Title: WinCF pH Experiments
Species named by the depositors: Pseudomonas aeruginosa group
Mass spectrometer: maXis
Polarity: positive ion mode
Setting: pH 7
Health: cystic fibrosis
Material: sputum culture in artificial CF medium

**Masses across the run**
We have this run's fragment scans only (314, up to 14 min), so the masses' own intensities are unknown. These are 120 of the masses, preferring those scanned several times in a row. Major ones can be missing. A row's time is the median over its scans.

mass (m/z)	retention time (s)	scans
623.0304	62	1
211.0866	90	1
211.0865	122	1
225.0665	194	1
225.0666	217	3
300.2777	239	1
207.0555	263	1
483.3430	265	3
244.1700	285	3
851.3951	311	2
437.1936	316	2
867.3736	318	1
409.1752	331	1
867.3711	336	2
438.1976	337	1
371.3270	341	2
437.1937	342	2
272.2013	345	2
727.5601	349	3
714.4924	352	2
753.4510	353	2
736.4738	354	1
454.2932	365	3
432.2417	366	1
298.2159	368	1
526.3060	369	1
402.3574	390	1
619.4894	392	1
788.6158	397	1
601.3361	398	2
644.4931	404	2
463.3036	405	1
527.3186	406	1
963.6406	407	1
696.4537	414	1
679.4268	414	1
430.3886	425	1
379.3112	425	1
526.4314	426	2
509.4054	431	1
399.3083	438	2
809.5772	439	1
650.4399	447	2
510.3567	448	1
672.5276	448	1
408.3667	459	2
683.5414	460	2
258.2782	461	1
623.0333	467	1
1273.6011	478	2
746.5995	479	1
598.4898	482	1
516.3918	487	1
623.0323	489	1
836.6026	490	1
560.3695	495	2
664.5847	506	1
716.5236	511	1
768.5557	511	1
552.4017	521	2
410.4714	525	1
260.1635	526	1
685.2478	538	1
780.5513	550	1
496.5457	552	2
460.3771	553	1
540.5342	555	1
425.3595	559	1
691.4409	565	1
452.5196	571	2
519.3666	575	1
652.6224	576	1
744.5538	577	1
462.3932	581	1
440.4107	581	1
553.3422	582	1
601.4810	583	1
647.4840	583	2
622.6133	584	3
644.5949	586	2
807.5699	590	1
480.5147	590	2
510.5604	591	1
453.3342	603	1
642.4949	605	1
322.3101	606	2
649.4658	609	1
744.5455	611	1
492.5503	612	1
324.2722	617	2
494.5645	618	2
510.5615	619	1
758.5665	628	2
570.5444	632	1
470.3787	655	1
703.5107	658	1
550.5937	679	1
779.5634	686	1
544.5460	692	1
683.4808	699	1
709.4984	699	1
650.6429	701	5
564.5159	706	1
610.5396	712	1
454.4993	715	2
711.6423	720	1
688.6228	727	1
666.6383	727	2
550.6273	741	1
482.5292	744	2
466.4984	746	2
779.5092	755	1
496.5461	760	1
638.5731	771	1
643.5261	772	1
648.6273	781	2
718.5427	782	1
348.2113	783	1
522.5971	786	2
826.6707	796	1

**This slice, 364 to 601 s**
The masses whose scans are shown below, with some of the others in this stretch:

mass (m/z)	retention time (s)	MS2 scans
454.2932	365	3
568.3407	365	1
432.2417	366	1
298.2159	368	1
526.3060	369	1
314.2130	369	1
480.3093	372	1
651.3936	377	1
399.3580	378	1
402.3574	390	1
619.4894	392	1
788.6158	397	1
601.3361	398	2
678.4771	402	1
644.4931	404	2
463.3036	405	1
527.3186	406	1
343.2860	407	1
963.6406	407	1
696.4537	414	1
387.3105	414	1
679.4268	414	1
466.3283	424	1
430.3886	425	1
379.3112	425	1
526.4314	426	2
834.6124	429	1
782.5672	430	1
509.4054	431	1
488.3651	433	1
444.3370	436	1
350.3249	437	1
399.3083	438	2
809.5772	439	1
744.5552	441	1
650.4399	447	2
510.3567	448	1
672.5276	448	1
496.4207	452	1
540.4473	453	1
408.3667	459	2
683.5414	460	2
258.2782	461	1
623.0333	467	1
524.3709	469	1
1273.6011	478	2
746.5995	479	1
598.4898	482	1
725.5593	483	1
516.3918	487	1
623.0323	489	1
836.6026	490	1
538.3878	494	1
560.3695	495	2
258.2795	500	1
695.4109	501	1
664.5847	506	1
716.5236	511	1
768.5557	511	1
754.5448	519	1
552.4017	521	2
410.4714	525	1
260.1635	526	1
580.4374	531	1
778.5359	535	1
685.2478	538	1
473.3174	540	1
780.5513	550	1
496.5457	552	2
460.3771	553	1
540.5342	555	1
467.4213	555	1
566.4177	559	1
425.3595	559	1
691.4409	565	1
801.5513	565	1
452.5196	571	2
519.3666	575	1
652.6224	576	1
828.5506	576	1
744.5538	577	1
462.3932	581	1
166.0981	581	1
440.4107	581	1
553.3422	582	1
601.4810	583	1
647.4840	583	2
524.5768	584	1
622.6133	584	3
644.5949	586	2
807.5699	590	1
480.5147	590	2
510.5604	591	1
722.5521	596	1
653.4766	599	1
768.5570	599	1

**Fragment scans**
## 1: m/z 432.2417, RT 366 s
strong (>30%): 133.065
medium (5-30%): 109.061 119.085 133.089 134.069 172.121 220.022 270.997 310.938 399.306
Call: By mass alone: 119.085 C9H11+. No confident formula. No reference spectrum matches.

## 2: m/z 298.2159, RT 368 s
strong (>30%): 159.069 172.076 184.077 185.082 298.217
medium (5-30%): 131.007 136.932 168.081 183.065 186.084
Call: No confident formula. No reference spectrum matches.

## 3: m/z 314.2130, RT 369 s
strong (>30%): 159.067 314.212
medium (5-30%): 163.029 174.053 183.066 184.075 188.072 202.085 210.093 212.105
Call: Tentative composition C20H28NO2+. A better scan would help confirm this.

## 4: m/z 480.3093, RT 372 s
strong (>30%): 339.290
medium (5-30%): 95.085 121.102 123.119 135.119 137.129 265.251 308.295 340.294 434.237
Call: [M+H]+ of LPE 18:1, C23H46NO7P (rule-based lipid annotation). The chain is known only by its carbons and double bonds.
Peak formulas, by exact mass:
- 95.085 = C7H11+
- 265.251 = C18H33O+
- 308.295 = C20H38NO+
- 339.290 = C21H39O3+

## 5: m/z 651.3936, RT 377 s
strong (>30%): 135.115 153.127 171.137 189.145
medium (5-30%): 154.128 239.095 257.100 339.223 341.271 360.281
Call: Tentative composition C32H59O13+. Another ion of the same compound would help confirm this.

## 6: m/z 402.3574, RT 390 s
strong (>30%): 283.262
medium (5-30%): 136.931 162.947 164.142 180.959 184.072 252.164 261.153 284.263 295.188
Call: Tentative composition C23H48NO4+. (p = 0.61).
Peak formulas, by exact mass:
- 164.142 = C11H18N+
- 283.262 = C18H35O2+

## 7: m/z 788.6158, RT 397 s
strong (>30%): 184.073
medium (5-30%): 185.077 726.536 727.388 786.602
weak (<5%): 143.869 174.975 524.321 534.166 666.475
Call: Level 3: PC 36:1 | C44H86NO8P | [M+H]+.
Peak formulas, by exact mass:
- 184.073 = C5H15NO4P+

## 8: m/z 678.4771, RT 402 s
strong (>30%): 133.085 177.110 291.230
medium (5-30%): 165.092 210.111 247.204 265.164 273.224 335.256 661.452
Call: C35H68NO11+; most likely C35H64O11 as [M+NH4]+. No structure assigned. (p = 0.98).
Candidates for C35H64O11 [M+NH4]+, with the chance of each:
- 43% CCCCCCCCCc1ccc(OCCOCCOCCOCCOCCOCCOCCOCCOCCOCCO)cc1
- 8% CCCCCCCCCc1ccccc1OCCOCCOCCOCCOCCOCCOCCOCCOCCOCCO
- 5% CC(C)CCCCCCc1ccc(OCCOCCOCCOCCOCCOCCOCCOCCOCCOCCO)cc1
- 4% CCC(C)CCC(CC)c1ccc(OCCOCCOCCOCCOCCOCCOCCOCCOCCOCCO)cc1
- 4% CC(C)CC(C)CC(C)c1ccc(OCCOCCOCCOCCOCCOCCOCCOCCOCCOCCO)cc1
- 36% other
Peak formulas, by exact mass:
- 133.085 = C6H13O3+
- 210.111 = C11H16NO3+
- 247.204 = C17H27O+
- 265.164 = C12H25O6+
- 291.230 = C19H31O2+
- 335.256 = C21H35O3+
- 661.452 = C35H65O11+ (loss of NH3)

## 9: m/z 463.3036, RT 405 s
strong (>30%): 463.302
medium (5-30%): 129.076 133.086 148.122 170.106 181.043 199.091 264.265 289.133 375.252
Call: Tentative composition C25H44NaO6+. Another ion of the same compound would help confirm this.

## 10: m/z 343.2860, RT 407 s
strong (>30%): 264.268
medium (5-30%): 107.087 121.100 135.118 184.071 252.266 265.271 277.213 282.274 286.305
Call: By mass alone: 135.118 C10H15+. No confident formula. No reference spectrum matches.

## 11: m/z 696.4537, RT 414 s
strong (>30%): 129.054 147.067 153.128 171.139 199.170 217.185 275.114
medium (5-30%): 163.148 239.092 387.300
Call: Tentative composition C34H66NO13+. (p = 0.74).
Peak formulas, by exact mass:
- 129.054 = C6H9O3+
- 163.148 = C12H19+
- 199.170 = C12H23O2+
- 239.092 = C12H15O5+

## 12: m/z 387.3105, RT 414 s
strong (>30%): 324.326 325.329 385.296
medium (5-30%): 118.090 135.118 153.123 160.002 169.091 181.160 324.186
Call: No confident formula. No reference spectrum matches.

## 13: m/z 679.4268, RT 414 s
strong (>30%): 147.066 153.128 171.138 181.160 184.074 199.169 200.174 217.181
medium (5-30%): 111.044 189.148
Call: By mass alone: 153.128 C10H17O+. No confident formula. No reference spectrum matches.

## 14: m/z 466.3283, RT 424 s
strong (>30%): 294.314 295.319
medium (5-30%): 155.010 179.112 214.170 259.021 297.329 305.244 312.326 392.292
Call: Ion formula C23H49NO6P+; adduct and structure open. (p = 0.97). Likely class: Glycerophospholipids.
Peak formulas, by exact mass:
- 155.010 = C3H8O5P+
- 294.314 = C20H40N+
- 312.326 = C20H42NO+
- 392.292 = C20H43NO4P+ (loss of C3H6O2)

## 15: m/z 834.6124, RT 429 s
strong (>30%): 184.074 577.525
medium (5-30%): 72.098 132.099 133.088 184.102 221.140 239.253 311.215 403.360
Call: Tentative composition C47H90KNO6P+. Another ion of the same compound would help confirm this.

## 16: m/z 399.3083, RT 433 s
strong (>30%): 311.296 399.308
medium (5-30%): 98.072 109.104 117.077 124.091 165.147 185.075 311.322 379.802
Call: No confident formula. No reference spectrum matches.

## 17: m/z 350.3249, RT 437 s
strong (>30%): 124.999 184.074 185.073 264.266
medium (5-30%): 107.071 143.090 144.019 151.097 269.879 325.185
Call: By mass alone: 107.071 C4H11O3+. No confident formula. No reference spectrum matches.

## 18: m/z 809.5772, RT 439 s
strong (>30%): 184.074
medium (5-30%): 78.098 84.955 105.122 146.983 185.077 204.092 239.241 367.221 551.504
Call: Tentative composition C45H82N2O8P+.
Peak formulas, by exact mass:
- 184.074 = C5H15NO4P+
- 367.221 = C19H31N2O5+

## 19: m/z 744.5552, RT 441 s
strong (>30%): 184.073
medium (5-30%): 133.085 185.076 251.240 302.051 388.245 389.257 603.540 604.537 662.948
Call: Ion formula C41H79NO8P+; adduct and structure open. (p = 0.90).
Peak formulas, by exact mass:
- 184.073 = C5H15NO4P+
- 388.245 = C16H39NO7P+

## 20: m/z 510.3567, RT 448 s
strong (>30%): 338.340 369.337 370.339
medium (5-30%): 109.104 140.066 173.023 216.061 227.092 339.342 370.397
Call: Ion formula C25H53NO7P+; adduct and structure open. (p = 0.98).
Peak formulas, by exact mass:
- 338.340 = C22H44NO+
- 369.337 = C23H45O3+

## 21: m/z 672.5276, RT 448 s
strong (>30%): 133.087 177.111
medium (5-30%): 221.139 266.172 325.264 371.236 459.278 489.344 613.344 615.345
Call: Tentative composition C34H74NO11+.

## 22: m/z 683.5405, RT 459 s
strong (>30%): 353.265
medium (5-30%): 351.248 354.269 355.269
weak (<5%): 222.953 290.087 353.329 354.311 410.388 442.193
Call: Ion formula C38H76NaO8+; adduct and structure open. (p = 0.92).
Peak formulas, by exact mass:
- 351.248 = C19H36NaO4+
- 353.265 = C19H38NaO4+

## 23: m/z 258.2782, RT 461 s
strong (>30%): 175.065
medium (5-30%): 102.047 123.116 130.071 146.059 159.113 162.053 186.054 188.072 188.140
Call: No confident formula. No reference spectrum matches.

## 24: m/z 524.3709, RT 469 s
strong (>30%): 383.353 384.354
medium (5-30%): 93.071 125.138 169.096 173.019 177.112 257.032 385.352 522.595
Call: LPE 21:0, C26H54NO7P, [M+H]+; lysophosphatidylethanolamine by its class-specific fragments. The spectrum gives chain length, not branching or attachment site.
Peak formulas, by exact mass:
- 383.353 = C24H47O3+

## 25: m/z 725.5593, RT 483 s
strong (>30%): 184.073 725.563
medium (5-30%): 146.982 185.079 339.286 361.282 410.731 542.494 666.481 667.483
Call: Tentative composition C41H78N2O6P+. (p = 0.79). Likely class: Sphingolipids.
Peak formulas, by exact mass:
- 184.073 = C5H15NO4P+
- 542.494 = C36H64NO2+
- 666.481 = C38H69NO6P+ (loss of C3H9N)
- 667.483 = C37H68N2O6P+ (loss of C4H10)
- 725.563 = C41H78N2O6P+ (precursor)

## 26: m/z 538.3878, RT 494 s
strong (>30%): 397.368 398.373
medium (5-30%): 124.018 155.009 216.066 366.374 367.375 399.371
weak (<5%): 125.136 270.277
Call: Fragments are those of a lysophosphatidylethanolamine. Mass fits LPE 22:0, C27H56NO7P, as [M+H]+.
Peak formulas, by exact mass:
- 366.374 = C24H48NO+
- 397.368 = C25H49O3+

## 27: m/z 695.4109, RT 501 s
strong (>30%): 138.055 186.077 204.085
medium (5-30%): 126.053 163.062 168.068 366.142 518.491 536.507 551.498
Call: Tentative composition C36H59N2O11+. (p = 0.67).
Peak formulas, by exact mass:
- 138.055 = C7H8NO2+
- 163.062 = C9H9NO2+•
- 168.068 = C11H8N2+•
- 186.077 = C8H12NO4+
- 204.085 = C8H14NO5+

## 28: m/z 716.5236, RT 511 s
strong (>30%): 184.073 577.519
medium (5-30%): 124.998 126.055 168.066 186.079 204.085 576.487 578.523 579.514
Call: Ion formula C39H75NO8P+; adduct and structure open. (p = 0.97). Likely class: Glycerophospholipids.
Peak formulas, by exact mass:
- 126.055 = C6H8NO2+
- 168.066 = C8H10NO3+
- 184.073 = C5H15NO4P+
- 204.085 = C8H14NO5+
- 577.519 = C37H69O4+

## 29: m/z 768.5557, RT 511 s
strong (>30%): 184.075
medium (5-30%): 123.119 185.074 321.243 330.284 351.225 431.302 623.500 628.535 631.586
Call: Tentative composition C43H79NO8P+. (p = 0.75). Likely class: Glycerophospholipids.
Peak formulas, by exact mass:
- 184.075 = C12H10NO+
- 321.243 = C20H33O3+

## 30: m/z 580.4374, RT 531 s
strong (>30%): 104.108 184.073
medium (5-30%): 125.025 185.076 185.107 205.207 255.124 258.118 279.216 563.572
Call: C30H63NO7P+; most likely C30H62NO7P as [M+H]+. No structure assigned. A better scan would help confirm this. (p = 0.70).
Peak formulas, by exact mass:
- 184.073 = C5H15NO4P+

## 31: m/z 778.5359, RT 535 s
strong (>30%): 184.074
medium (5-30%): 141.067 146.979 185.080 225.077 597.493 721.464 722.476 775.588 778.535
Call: Probably PC 36:6, C44H76NO8P, as [M+H]+. (p = 0.75).
Peak formulas, by exact mass:
- 141.067 = C4H14O3P+
- 184.074 = C5H15NO4P+
- 721.464 = C40H68NO8P+•
- 722.476 = C40H69NO8P+ (loss of C4H8)
- 778.535 = C44H77NO8P+ (precursor)

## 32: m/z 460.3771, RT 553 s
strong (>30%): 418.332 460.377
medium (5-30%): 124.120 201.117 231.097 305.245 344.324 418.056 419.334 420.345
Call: Tentative composition C27H51NNaO3+. Another ion of the same compound would help confirm this.

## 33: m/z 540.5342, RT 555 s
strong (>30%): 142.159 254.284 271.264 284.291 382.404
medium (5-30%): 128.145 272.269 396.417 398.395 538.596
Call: Tentative composition C34H70NO3+.

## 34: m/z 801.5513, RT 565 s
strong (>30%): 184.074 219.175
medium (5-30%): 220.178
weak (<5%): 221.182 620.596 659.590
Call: No confident formula. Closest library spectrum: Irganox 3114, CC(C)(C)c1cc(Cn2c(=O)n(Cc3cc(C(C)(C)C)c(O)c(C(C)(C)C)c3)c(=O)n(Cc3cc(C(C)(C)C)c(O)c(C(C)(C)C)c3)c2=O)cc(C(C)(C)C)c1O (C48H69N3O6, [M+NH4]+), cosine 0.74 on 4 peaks; too weak to name it.

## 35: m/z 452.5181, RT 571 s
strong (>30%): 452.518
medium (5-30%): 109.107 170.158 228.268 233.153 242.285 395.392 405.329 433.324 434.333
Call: Tentative composition C31H66N+. A better scan would help confirm this. Some main peaks are unassigned, so the spectrum may be mixed.

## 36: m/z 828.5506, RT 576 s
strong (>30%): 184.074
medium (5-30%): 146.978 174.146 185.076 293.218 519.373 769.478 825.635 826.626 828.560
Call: C48H79NO8P+; most likely C48H78NO8P as [M+H]+. No structure assigned. (p = 0.75).
Peak formulas, by exact mass:
- 184.074 = C5H15NO4P+
- 769.478 = C45H70O8P+ (loss of C3H9N)
- 828.560 = C48H79NO8P+ (precursor)

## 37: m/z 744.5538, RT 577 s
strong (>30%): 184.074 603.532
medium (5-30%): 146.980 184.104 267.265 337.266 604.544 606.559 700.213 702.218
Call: Ion formula C41H79NO8P+; adduct and structure open. (p = 0.97).
Peak formulas, by exact mass:
- 184.074 = C5H15NO4P+
- 603.532 = C39H71O4+
- 604.544 = C35H75NO4P+

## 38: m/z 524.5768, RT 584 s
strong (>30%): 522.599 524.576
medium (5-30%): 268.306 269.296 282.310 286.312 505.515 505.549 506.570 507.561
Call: Tentative composition C35H74NO+.

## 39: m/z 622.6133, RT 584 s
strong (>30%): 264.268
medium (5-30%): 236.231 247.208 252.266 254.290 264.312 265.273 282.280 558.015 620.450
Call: Level 3: Cer 18:1;O2/22:0 | C40H79NO3 | [M+H]+. Double-bond positions are not determined.
Peak formulas, by exact mass:
- 264.268 = C18H34N+
- 282.280 = C18H36NO+

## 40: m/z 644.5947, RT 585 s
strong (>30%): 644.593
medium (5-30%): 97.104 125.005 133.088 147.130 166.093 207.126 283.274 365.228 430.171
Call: Elutes with scan 39, and the two masses fit one molecule, C40H79NO3, as [M+H]+ there and [M+Na]+ here. That would make the ion C40H79NNaO3+.

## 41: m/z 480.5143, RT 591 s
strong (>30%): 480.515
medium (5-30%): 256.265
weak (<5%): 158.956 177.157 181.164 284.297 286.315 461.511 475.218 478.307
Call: Tentative composition C32H66NO+.

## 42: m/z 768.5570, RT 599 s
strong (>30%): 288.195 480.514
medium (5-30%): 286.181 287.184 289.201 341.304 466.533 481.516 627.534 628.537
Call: Tentative composition C43H79NO8P+. (p = 0.58).
Peak formulas, by exact mass:
- 286.181 = C18H24NO2+
- 287.184 = C15H27O5+
- 288.195 = C18H26NO2+
- 341.304 = C21H41O3+
- 466.533 = C32H68N+
- 480.514 = C32H66NO+
- 627.534 = C41H71O4+

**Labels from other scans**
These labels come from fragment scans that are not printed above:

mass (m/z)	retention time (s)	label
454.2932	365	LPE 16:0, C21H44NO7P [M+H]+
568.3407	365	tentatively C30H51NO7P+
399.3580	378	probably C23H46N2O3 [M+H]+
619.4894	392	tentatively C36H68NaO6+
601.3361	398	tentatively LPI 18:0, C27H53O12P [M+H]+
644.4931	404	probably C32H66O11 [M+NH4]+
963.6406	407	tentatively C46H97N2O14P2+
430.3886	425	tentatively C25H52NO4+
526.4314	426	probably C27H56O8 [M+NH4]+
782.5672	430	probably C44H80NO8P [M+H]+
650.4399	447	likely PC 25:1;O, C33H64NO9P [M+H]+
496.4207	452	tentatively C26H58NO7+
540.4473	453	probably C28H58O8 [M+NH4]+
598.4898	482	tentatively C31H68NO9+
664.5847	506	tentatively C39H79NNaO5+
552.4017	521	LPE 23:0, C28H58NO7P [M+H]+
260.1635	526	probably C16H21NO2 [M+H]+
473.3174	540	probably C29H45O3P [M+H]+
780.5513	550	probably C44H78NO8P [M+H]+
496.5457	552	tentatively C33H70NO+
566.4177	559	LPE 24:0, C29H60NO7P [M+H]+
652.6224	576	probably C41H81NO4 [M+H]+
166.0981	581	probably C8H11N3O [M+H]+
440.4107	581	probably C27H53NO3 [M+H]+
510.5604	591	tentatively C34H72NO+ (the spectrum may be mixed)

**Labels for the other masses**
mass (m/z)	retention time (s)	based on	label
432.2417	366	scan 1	unknown
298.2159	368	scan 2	unknown
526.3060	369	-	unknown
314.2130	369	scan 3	tentatively C20H28NO2+
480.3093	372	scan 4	LPE 18:1, C23H46NO7P [M+H]+
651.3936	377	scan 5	tentatively C32H59O13+
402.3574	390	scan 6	tentatively C23H48NO4+
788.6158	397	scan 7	PC 36:1, C44H86NO8P [M+H]+
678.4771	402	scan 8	probably C35H64O11 [M+NH4]+
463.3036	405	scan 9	tentatively C25H44NaO6+
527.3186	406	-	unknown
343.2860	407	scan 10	unknown
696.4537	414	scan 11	tentatively C34H66NO13+
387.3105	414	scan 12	unknown
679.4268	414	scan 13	unknown
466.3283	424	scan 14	C23H49NO6P+
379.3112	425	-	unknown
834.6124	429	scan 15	tentatively C47H90KNO6P+
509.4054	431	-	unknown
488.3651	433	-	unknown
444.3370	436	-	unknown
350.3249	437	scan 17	unknown
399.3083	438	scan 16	unknown
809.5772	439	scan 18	tentatively C45H82N2O8P+
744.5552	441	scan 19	C41H79NO8P+
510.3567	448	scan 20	C25H53NO7P+
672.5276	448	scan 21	tentatively C34H74NO11+
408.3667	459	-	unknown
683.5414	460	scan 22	C38H76NaO8+
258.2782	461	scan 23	unknown
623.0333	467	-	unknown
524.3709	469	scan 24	LPE 21:0, C26H54NO7P [M+H]+
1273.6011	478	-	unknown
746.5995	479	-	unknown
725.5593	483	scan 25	tentatively C41H78N2O6P+
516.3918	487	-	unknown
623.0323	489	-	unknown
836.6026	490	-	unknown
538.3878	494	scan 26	LPE 22:0, C27H56NO7P [M+H]+
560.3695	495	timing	probably [M+Na]+ of the molecule that gives 538.3878 (LPE 22:0)
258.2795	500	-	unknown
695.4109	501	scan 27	tentatively C36H59N2O11+
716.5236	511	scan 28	C39H75NO8P+
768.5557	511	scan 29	tentatively C43H79NO8P+
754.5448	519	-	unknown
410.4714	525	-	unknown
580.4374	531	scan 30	probably C30H62NO7P [M+H]+
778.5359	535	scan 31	likely PC 36:6, C44H76NO8P [M+H]+
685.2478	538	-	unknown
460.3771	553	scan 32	tentatively C27H51NNaO3+
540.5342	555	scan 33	tentatively C34H70NO3+
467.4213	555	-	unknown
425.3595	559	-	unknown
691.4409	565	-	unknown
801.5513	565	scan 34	unknown
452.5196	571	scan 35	tentatively C31H66N+ (the spectrum may be mixed)
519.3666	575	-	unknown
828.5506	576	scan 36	probably C48H78NO8P [M+H]+
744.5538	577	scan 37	C41H79NO8P+
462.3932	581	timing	probably [M+Na]+ of the molecule that gives 440.4107 (C27H53NO3)
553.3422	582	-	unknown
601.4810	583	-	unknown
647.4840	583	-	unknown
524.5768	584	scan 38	tentatively C35H74NO+
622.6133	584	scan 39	Cer 18:1;O2/22:0, C40H79NO3 [M+H]+
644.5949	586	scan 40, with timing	probably [M+Na]+ of the molecule that gives 622.6133 (Cer 18:1;O2/22:0)
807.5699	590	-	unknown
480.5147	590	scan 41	tentatively C32H66NO+
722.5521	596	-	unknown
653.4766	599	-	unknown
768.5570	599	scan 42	tentatively C43H79NO8P+

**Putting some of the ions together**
- At 494 s, 2 masses probably come from one molecule, LPE 22:0 (C27H56NO7P): 538.3878 [M+H]+ and 560.3695 [M+Na]+.
- At 581 s, 2 masses probably come from one molecule, C27H53NO3: 440.4107 [M+H]+ and 462.3932 [M+Na]+.
- At 584 s, 2 masses probably come from one molecule, Cer 18:1;O2/22:0 (C40H79NO3): 622.6133 [M+H]+ and 644.5949 [M+Na]+.